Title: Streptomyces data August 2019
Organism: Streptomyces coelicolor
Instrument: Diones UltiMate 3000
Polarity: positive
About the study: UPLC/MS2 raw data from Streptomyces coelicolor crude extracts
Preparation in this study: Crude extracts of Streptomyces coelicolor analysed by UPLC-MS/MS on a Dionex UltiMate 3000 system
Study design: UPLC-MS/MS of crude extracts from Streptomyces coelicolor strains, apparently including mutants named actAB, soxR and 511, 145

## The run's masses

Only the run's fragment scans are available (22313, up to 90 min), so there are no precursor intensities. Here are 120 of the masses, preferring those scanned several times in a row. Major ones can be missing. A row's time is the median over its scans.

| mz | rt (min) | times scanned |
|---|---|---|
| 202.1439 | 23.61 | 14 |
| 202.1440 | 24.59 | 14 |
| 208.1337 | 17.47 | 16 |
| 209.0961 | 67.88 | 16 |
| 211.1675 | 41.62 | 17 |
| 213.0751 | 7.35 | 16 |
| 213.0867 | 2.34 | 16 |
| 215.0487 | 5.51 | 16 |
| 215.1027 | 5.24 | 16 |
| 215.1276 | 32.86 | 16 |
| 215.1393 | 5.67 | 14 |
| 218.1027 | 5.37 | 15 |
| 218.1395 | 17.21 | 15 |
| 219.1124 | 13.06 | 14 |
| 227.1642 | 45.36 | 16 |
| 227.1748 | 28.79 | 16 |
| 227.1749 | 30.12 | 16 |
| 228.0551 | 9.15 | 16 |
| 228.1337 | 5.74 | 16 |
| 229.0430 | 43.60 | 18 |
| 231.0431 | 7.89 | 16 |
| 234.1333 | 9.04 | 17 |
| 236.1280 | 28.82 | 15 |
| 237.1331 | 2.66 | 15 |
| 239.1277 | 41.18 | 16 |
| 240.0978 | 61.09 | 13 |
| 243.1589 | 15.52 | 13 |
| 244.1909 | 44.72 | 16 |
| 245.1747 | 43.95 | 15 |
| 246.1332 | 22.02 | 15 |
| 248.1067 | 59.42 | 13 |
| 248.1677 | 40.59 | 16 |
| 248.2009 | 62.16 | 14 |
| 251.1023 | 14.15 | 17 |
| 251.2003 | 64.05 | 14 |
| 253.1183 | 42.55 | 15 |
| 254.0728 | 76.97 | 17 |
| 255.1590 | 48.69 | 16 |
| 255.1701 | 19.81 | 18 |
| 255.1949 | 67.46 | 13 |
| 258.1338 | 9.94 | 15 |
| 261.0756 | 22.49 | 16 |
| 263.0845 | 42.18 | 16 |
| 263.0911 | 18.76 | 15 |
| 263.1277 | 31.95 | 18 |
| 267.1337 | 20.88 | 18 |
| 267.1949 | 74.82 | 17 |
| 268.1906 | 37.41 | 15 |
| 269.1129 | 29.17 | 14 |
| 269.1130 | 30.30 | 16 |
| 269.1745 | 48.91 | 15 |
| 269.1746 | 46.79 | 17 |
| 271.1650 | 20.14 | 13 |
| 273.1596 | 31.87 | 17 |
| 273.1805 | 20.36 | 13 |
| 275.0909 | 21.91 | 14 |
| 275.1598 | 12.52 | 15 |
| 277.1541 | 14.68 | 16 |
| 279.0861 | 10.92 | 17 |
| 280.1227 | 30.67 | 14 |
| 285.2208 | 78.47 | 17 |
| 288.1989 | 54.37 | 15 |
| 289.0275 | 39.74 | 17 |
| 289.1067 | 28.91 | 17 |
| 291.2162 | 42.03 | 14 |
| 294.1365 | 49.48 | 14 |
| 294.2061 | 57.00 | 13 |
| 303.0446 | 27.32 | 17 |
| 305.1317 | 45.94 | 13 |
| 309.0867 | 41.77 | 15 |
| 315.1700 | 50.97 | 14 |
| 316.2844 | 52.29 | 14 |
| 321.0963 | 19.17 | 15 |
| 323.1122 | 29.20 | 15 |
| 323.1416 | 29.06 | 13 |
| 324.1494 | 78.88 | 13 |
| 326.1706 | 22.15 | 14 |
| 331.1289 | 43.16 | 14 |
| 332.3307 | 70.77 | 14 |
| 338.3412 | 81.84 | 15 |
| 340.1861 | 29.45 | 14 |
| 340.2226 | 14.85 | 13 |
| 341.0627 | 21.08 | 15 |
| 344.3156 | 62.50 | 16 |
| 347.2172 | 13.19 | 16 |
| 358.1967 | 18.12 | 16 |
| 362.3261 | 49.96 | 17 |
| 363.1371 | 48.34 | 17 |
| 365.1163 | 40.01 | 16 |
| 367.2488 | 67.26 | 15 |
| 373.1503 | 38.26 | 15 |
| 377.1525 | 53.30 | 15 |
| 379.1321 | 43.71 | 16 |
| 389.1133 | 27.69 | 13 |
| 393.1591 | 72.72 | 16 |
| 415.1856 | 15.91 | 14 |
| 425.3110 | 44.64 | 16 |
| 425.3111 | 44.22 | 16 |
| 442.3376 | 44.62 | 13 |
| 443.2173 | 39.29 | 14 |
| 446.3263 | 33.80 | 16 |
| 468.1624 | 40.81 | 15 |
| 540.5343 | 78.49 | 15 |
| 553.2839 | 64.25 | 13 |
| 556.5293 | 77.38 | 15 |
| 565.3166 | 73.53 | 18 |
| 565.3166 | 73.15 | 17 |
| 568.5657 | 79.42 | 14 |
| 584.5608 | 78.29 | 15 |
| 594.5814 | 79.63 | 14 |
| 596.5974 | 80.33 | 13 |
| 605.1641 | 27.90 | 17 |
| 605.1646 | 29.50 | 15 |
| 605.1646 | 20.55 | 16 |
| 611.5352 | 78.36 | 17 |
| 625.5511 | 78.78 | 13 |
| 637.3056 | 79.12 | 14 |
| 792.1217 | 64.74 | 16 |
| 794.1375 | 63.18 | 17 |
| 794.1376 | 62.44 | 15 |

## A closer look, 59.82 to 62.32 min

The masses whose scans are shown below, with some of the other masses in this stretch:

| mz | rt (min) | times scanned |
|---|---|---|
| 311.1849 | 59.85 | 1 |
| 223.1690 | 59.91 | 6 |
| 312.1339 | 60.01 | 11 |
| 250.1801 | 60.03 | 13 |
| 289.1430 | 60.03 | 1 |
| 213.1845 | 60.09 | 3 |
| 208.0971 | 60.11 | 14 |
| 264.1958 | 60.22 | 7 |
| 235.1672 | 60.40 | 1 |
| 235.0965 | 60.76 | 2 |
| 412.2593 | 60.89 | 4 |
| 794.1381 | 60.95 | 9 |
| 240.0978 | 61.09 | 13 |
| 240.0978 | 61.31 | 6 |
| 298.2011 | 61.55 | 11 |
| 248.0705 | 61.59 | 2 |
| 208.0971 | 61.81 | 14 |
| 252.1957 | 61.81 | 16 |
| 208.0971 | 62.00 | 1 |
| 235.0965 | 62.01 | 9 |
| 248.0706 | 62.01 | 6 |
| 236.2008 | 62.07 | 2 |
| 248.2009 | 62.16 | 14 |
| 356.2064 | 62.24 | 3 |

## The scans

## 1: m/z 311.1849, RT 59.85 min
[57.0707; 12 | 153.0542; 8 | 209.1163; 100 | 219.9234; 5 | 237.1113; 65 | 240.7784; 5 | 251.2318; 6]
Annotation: Ion C17H27O5+, likely [M+H]+ of C17H26O5; structure open. Estimated probability 0.81.
Peaks: m/z 237.1113 C13H17O4+ (loss of C4H10O); m/z 209.1163 C12H17O3+; m/z 153.0542 C8H9O3+; m/z 57.0707 C4H9+

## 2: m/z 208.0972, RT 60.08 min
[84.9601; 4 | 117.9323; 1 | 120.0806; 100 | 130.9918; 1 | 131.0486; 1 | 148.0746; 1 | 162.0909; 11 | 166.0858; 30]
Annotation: [M+H]+, C11H13NO3, CC(=O)NC(Cc1ccccc1)C(=O)O, N-acetylphenylalanine [level 2]. Class: Carboxylic acids and derivatives.
Peaks: m/z 166.0858 C9H12NO2+ (loss of C2H2O); m/z 162.0909 C10H12NO+ (loss of CH2O2); m/z 131.0486 C9H7O+ (loss of C2H7NO2); m/z 120.0806 C8H10N+ phenylalanine immonium

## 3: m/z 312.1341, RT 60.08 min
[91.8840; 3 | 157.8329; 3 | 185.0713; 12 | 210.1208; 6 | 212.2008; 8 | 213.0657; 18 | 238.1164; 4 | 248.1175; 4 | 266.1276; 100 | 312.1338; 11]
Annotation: Ion C17H18N3O3+, likely [M+H]+ of C17H17N3O3; structure open. Estimated probability 0.98.
Possible structures for C17H17N3O3 [M+H]+ (probability): CC(C)C(NC(=O)c1cc2c(cn1)[nH]c1ccccc12)C(=O)O: 31%; CC(C)C(NC(=O)c1nccc2c1[nH]c1ccccc12)C(=O)O (in silico): 9%; other: 60%
Peaks: m/z 312.1338 precursor; m/z 266.1276 C16H16N3O+ (loss of CH2O2); m/z 248.1175 C16H14N3+ (loss of CH2O2 + H2O); m/z 213.0657 C12H9N2O2+ (loss of C5H9NO); m/z 185.0713 C11H9N2O+

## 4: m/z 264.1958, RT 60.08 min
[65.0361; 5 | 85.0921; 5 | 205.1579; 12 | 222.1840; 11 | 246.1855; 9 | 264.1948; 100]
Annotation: Ion C16H26NO2+, likely [M+H]+ of C16H25NO2; structure open. Estimated probability 0.79.
Possible structures for C16H25NO2 [M+H]+ (probability): Fawcettimine, CC1CC2CC(=O)C3CCCN4CCCC23C4(O)C1: 28%; Lycodoline, CC1CC2CC(=O)C3CCCN4CCCC2(O)C34C1: 12%; Annofoline, CC1CC23C4CCCN2CCCC3C(CC4O)C1=O: 6%; other: 54%
Peaks: m/z 264.1948 precursor; m/z 246.1855 C16H24NO+ (loss of H2O); m/z 222.1840 C14H24NO+ (loss of C2H2O); m/z 205.1579 C14H21O+ (loss of C2H5NO)

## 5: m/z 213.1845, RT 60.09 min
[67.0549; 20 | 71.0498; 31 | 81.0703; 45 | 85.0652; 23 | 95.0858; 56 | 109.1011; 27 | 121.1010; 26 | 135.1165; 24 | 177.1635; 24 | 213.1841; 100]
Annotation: Ion C13H25O2+, likely [M+H]+ of C13H24O2; structure open. Estimated probability 0.92.
Peaks: m/z 213.1841 precursor; m/z 177.1635 C13H21+ (loss of 2 H2O); m/z 135.1165 C10H15+; m/z 109.1011 C8H13+; m/z 95.0858 C7H11+; m/z 85.0652 C5H9O+; m/z 81.0703 C6H9+; m/z 71.0498 C4H7O+; m/z 67.0549 C5H7+

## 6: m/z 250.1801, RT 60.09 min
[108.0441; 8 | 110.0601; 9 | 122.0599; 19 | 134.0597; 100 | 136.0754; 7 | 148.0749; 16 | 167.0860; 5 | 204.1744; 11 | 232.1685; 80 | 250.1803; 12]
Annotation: Ion C15H24NO2+, likely [M+H]+ of C15H23NO2; structure open. Estimated probability 0.96.
Peaks: m/z 250.1803 precursor; m/z 232.1685 C15H22NO+ (loss of H2O); m/z 204.1744 C14H22N+ (loss of CH2O2); m/z 148.0749 C9H10NO+; m/z 136.0754 C8H10NO+; m/z 134.0597 C8H8NO+; m/z 122.0599 C7H8NO+; m/z 110.0601 C6H8NO+; m/z 108.0441 C6H6NO+

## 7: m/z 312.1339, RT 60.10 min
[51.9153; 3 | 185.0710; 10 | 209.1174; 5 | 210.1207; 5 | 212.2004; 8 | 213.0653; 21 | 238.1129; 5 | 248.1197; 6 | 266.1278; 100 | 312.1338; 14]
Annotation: Ion C17H18N3O3+, likely [M+H]+ of C17H17N3O3; structure open. Estimated probability 0.98.
Possible structures for C17H17N3O3 [M+H]+ (probability): CC(C)C(NC(=O)c1cc2c(cn1)[nH]c1ccccc12)C(=O)O: 31%; CC(C)C(NC(=O)c1nccc2c1[nH]c1ccccc12)C(=O)O (in silico): 9%; other: 60%
Peaks: m/z 312.1338 precursor; m/z 266.1278 C16H16N3O+ (loss of CH2O2); m/z 213.0653 C12H9N2O2+ (loss of C5H9NO); m/z 185.0710 C11H9N2O+

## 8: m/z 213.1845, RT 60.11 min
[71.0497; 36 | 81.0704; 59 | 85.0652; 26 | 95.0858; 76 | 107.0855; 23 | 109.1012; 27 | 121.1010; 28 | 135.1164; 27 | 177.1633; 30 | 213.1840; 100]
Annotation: Composition C13H25O2+; not identified further. Estimated probability 1.00.
Peaks: m/z 213.1840 precursor; m/z 177.1633 C13H21+ (loss of 2 H2O); m/z 135.1164 C10H15+; m/z 109.1012 C8H13+; m/z 107.0855 C8H11+; m/z 95.0858 C7H11+; m/z 85.0652 C5H9O+; m/z 81.0704 C6H9+; m/z 71.0497 C4H7O+

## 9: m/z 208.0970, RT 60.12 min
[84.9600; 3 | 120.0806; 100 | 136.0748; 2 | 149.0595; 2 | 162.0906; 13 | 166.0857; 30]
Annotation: Level 2: N-acetylphenylalanine | C11H13NO3 | [M+H]+ | C(=O)(O)C(Cc1ccccc1)NC(C)=O Isomers are not excluded. (Organic acids and derivatives > Carboxylic acids and derivatives).
Peaks: m/z 166.0857 C9H12NO2+ (loss of C2H2O); m/z 162.0906 C10H12NO+ (loss of CH2O2); m/z 149.0595 C9H9O2+ from *C(Cc1ccccc1)C(=O)O; m/z 120.0806 C8H10N+ phenylalanine immonium

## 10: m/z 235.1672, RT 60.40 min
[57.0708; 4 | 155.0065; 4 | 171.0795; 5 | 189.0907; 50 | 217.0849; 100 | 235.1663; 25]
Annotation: Composition C13H24NaO2+; not identified further. This ion alone may not settle the call. Some main peaks are unassigned, so the spectrum may be mixed.

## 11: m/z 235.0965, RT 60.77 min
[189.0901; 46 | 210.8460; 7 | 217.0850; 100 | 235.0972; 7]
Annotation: Ion C13H15O4+, likely [M+H]+ of C13H14O4; structure open. Estimated probability 0.83.
Possible structures for C13H14O4 [M+H]+ (probability): 1-(5,7-dihydroxy-2,2-dimethylchromen-8-yl)ethanone, CC(=O)c1c(O)cc(O)c2c1OC(C)(C)C=C2: 7%; Clearanol C, C=C1OC(=O)c2c(O)cc(OC)c(C)c2C1C: 4%; 5-(3,4-dimethoxyphenyl)penta-2,4-dienoic acid, COc1ccc(C=CC=CC(=O)O)cc1OC: 4%; other: 85%
Peaks: m/z 235.0972 precursor; m/z 217.0850 C13H13O3+ (loss of H2O); m/z 189.0901 C12H13O2+ (loss of CH2O2)

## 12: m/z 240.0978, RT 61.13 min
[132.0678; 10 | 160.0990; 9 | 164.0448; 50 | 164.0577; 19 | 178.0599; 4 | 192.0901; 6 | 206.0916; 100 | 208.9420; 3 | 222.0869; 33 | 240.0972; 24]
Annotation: Composition C10H14N3O4+; not identified further. Estimated probability 0.98.
Peaks: m/z 240.0972 precursor; m/z 222.0869 C10H12N3O3+ (loss of H2O); m/z 178.0599 C8H8N3O2+ (loss of C2H6O2); m/z 164.0577 C8H8N2O2+•; m/z 164.0448 C7H6N3O2+ (loss of C3H8O2)

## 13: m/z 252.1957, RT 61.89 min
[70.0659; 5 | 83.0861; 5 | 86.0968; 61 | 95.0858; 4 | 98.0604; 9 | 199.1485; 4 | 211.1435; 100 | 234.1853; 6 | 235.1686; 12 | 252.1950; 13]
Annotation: Composition C15H26NO2+; not identified further. Some main peaks are unassigned, so the spectrum may be mixed.

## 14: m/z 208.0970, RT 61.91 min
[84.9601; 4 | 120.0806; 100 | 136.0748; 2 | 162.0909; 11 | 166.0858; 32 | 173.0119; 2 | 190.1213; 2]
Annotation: Tentatively N-acetylphenylalanine, CC(=O)NC(Cc1ccccc1)C(=O)O (C11H13NO3, [M+H]+). Estimated probability 0.61. Likely class: Carboxylic acids and derivatives.
Possible structures for C11H13NO3 [M+H]+ (probability): N-acetylphenylalanine, CC(=O)NC(Cc1ccccc1)C(=O)O: 61%; other: 39%
Peaks: m/z 166.0858 C9H12NO2+ (loss of C2H2O); m/z 162.0909 C10H12NO+ (loss of CH2O2); m/z 120.0806 C8H10N+ (loss of C3H4O3)

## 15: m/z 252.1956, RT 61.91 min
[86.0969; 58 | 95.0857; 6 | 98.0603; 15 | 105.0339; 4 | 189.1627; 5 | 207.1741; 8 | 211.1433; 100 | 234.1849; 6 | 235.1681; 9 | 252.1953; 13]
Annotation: Composition C15H26NO2+; not identified further. Some main peaks are unassigned, so the spectrum may be mixed.

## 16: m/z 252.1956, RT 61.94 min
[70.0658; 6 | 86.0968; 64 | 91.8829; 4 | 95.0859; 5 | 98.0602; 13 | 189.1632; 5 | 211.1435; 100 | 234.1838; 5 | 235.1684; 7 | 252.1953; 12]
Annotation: Composition C15H26NO2+; not identified further. Some main peaks are unassigned, so the spectrum may be mixed.

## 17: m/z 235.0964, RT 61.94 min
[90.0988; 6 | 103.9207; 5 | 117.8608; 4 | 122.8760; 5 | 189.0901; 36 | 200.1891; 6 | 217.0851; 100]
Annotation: Ion C13H15O4+, likely [M+H]+ of C13H14O4; structure open. Estimated probability 0.75.
Peaks: m/z 217.0851 C13H13O3+ (loss of H2O); m/z 189.0901 C12H13O2+ (loss of CH2O2)

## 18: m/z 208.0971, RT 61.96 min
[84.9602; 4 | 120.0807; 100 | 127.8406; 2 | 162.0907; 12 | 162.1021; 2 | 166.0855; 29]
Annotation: Tentatively N-acetylphenylalanine, CC(=O)NC(Cc1ccccc1)C(=O)O (C11H13NO3, [M+H]+). Estimated probability 0.61. Likely class: Carboxylic acids and derivatives.
Possible structures for C11H13NO3 [M+H]+ (probability): N-acetylphenylalanine, CC(=O)NC(Cc1ccccc1)C(=O)O: 61%; other: 39%
Peaks: m/z 166.0855 C9H12NO2+ (loss of C2H2O); m/z 162.0907 C10H12NO+ (loss of CH2O2); m/z 120.0807 C8H10N+ (loss of C3H4O3)

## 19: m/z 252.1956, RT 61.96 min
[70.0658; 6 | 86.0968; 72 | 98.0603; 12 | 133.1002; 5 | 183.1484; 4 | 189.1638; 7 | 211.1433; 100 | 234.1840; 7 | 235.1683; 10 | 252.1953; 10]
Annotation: Composition C15H26NO2+; not identified further. Some main peaks are unassigned, so the spectrum may be mixed.

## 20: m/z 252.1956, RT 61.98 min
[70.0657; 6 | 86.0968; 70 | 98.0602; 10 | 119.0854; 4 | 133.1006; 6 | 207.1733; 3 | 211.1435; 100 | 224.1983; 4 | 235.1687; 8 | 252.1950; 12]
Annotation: Composition C15H26NO2+; not identified further. Some main peaks are unassigned, so the spectrum may be mixed.

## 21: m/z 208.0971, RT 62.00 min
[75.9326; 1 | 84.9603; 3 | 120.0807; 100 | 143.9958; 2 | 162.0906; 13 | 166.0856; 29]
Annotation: Tentatively N-acetylphenylalanine, CC(=O)NC(Cc1ccccc1)C(=O)O (C11H13NO3, [M+H]+). Estimated probability 0.61. Likely class: Carboxylic acids and derivatives.
Possible structures for C11H13NO3 [M+H]+ (probability): N-acetylphenylalanine, CC(=O)NC(Cc1ccccc1)C(=O)O: 61%; other: 39%
Peaks: m/z 166.0856 C9H12NO2+ (loss of C2H2O); m/z 162.0906 C10H12NO+ (loss of CH2O2); m/z 120.0807 C8H10N+ (loss of C3H4O3)

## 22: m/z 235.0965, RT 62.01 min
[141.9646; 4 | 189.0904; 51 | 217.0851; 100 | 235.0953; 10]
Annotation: Ion C13H15O4+, likely [M+H]+ of C13H14O4; structure open. Estimated probability 0.89.
Possible structures for C13H14O4 [M+H]+ (probability): Clearanol C, C=C1OC(=O)c2c(O)cc(OC)c(C)c2C1C: 15%; 1-butyl-3-oxo-1H-2-benzofuran-5-carboxylic acid, CCCCC1OC(=O)c2cc(C(=O)O)ccc21: 6%; other: 79%
Peaks: m/z 235.0953 precursor; m/z 217.0851 C13H13O3+ (loss of H2O); m/z 189.0904 C12H13O2+ (loss of CH2O2)

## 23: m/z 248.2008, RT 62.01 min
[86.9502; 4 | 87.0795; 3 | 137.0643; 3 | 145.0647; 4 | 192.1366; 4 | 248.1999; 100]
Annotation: Tentative composition C16H26NO+.

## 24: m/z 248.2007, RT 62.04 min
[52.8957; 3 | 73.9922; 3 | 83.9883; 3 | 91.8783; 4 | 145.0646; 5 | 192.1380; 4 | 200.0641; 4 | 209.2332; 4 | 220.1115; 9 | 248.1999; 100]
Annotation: Tentative composition C16H26NO+. A better scan would help confirm this.

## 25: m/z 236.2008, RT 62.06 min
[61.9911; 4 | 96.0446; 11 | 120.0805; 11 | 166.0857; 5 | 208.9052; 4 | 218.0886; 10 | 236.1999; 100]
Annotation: Composition C15H26NO+; not identified further.

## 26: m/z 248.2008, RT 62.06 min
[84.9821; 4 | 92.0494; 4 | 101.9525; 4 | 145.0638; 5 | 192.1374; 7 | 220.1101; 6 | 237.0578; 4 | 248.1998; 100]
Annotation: Tentative composition C16H26NO+.

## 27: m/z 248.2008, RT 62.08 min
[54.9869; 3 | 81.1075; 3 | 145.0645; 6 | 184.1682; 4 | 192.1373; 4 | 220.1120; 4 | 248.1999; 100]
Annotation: Tentative composition C16H26NO+.

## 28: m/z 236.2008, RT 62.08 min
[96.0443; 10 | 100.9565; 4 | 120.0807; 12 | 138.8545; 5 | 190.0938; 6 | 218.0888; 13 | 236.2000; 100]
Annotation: Composition C15H26NO+; not identified further. A better scan would help confirm this.

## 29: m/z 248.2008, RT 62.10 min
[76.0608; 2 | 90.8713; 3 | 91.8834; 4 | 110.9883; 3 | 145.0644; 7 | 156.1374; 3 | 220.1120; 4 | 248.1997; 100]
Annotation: Tentative composition C16H26NO+.

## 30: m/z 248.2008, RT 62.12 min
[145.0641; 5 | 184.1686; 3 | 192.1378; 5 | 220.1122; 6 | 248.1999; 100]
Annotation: Tentative composition C16H26NO+. A better scan would help confirm this.

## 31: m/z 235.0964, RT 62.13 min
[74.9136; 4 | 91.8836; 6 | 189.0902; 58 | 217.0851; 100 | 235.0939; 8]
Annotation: Ion C13H15O4+, likely [M+H]+ of C13H14O4; structure open. Estimated probability 0.86.
Possible structures for C13H14O4 [M+H]+ (probability): Clearanol C, C=C1OC(=O)c2c(O)cc(OC)c(C)c2C1C: 15%; other: 85%
Peaks: m/z 235.0939 precursor; m/z 217.0851 C13H13O3+ (loss of H2O); m/z 189.0902 C12H13O2+ (loss of CH2O2)

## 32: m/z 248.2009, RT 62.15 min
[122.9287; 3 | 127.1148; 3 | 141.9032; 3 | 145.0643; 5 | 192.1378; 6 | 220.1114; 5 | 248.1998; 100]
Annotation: Tentative composition C16H26NO+.

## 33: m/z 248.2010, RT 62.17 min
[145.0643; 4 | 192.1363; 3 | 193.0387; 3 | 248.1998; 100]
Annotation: Composition C16H26NO+; not identified further. A better scan would help confirm this.

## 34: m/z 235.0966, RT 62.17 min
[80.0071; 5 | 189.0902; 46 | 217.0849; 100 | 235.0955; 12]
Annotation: Ion C13H15O4+, likely [M+H]+ of C13H14O4; structure open. Estimated probability 0.87.
Possible structures for C13H14O4 [M+H]+ (probability): Clearanol C, C=C1OC(=O)c2c(O)cc(OC)c(C)c2C1C: 15%; other: 85%
Peaks: m/z 235.0955 precursor; m/z 217.0849 C13H13O3+ (loss of H2O); m/z 189.0902 C12H13O2+ (loss of CH2O2)

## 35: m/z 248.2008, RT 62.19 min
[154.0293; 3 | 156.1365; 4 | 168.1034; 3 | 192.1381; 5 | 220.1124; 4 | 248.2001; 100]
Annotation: Ion C16H26NO+, likely [M+H]+ of C16H25NO; structure open.

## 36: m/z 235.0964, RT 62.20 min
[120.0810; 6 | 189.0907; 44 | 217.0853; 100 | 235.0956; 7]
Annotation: Ion C13H15O4+, likely [M+H]+ of C13H14O4; structure open. Estimated probability 0.81.
Possible structures for C13H14O4 [M+H]+ (probability): Clearanol C, C=C1OC(=O)c2c(O)cc(OC)c(C)c2C1C: 15%; other: 85%
Peaks: m/z 235.0956 precursor; m/z 217.0853 C13H13O3+ (loss of H2O); m/z 189.0907 C12H13O2+ (loss of CH2O2)

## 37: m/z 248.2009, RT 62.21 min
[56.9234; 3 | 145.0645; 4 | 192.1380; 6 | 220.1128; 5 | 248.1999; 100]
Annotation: Tentative composition C16H26NO+.

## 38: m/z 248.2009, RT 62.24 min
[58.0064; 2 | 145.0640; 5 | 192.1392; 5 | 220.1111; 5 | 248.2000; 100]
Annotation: Tentative composition C16H26NO+. A better scan would help confirm this.

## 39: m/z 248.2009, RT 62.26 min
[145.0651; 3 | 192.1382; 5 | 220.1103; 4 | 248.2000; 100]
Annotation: Tentative composition C16H26NO+.

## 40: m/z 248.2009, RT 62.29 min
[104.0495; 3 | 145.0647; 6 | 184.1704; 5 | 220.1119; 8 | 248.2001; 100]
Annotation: Ion C16H26NO+, likely [M+H]+ of C16H25NO; structure open.

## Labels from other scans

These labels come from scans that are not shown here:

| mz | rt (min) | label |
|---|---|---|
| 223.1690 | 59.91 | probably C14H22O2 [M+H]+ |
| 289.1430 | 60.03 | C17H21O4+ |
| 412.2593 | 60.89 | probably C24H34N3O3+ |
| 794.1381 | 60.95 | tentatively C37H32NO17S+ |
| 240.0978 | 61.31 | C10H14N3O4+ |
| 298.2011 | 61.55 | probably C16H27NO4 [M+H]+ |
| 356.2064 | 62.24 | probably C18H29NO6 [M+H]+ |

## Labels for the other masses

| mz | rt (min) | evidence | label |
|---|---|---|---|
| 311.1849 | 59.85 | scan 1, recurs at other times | probably C17H26O5 [M+H]+ (perhaps background, or a peak's tail) |
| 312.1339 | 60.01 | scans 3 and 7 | probably C17H17N3O3 [M+H]+ |
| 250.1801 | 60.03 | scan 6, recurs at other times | probably C15H23NO2 [M+H]+ (perhaps background, or a peak's tail) |
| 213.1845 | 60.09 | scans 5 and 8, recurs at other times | probably C13H24O2 [M+H]+ (perhaps background, or a peak's tail) |
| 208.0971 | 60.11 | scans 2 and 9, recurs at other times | putatively N-acetylphenylalanine, C11H13NO3 [M+H]+ (perhaps background, or a peak's tail) |
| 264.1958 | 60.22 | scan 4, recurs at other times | probably C16H25NO2 [M+H]+ (perhaps background, or a peak's tail) |
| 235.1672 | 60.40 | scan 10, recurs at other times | probably C13H24NaO2+ (the spectrum may be mixed) (perhaps background, or a peak's tail) |
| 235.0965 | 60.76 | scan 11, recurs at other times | probably C13H14O4 [M+H]+ (perhaps background, or a peak's tail) |
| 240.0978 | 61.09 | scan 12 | C10H14N3O4+ |
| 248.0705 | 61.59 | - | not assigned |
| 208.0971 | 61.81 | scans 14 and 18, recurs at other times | tentatively N-acetylphenylalanine, C11H13NO3 [M+H]+ (perhaps background, or a peak's tail) |
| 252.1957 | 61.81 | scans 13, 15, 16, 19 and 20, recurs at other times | probably C15H26NO2+ (the spectrum may be mixed) (perhaps background, or a peak's tail) |
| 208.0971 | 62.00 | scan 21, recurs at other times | tentatively N-acetylphenylalanine, C11H13NO3 [M+H]+ (perhaps background, or a peak's tail) |
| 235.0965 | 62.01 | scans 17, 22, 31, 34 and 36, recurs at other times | probably C13H14O4 [M+H]+ (perhaps background, or a peak's tail) |
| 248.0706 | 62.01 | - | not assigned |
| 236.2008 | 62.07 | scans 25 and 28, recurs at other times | probably C15H26NO+ (perhaps background, or a peak's tail) |
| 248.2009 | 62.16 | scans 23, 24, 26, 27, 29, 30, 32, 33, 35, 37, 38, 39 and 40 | probably C16H25NO [M+H]+ |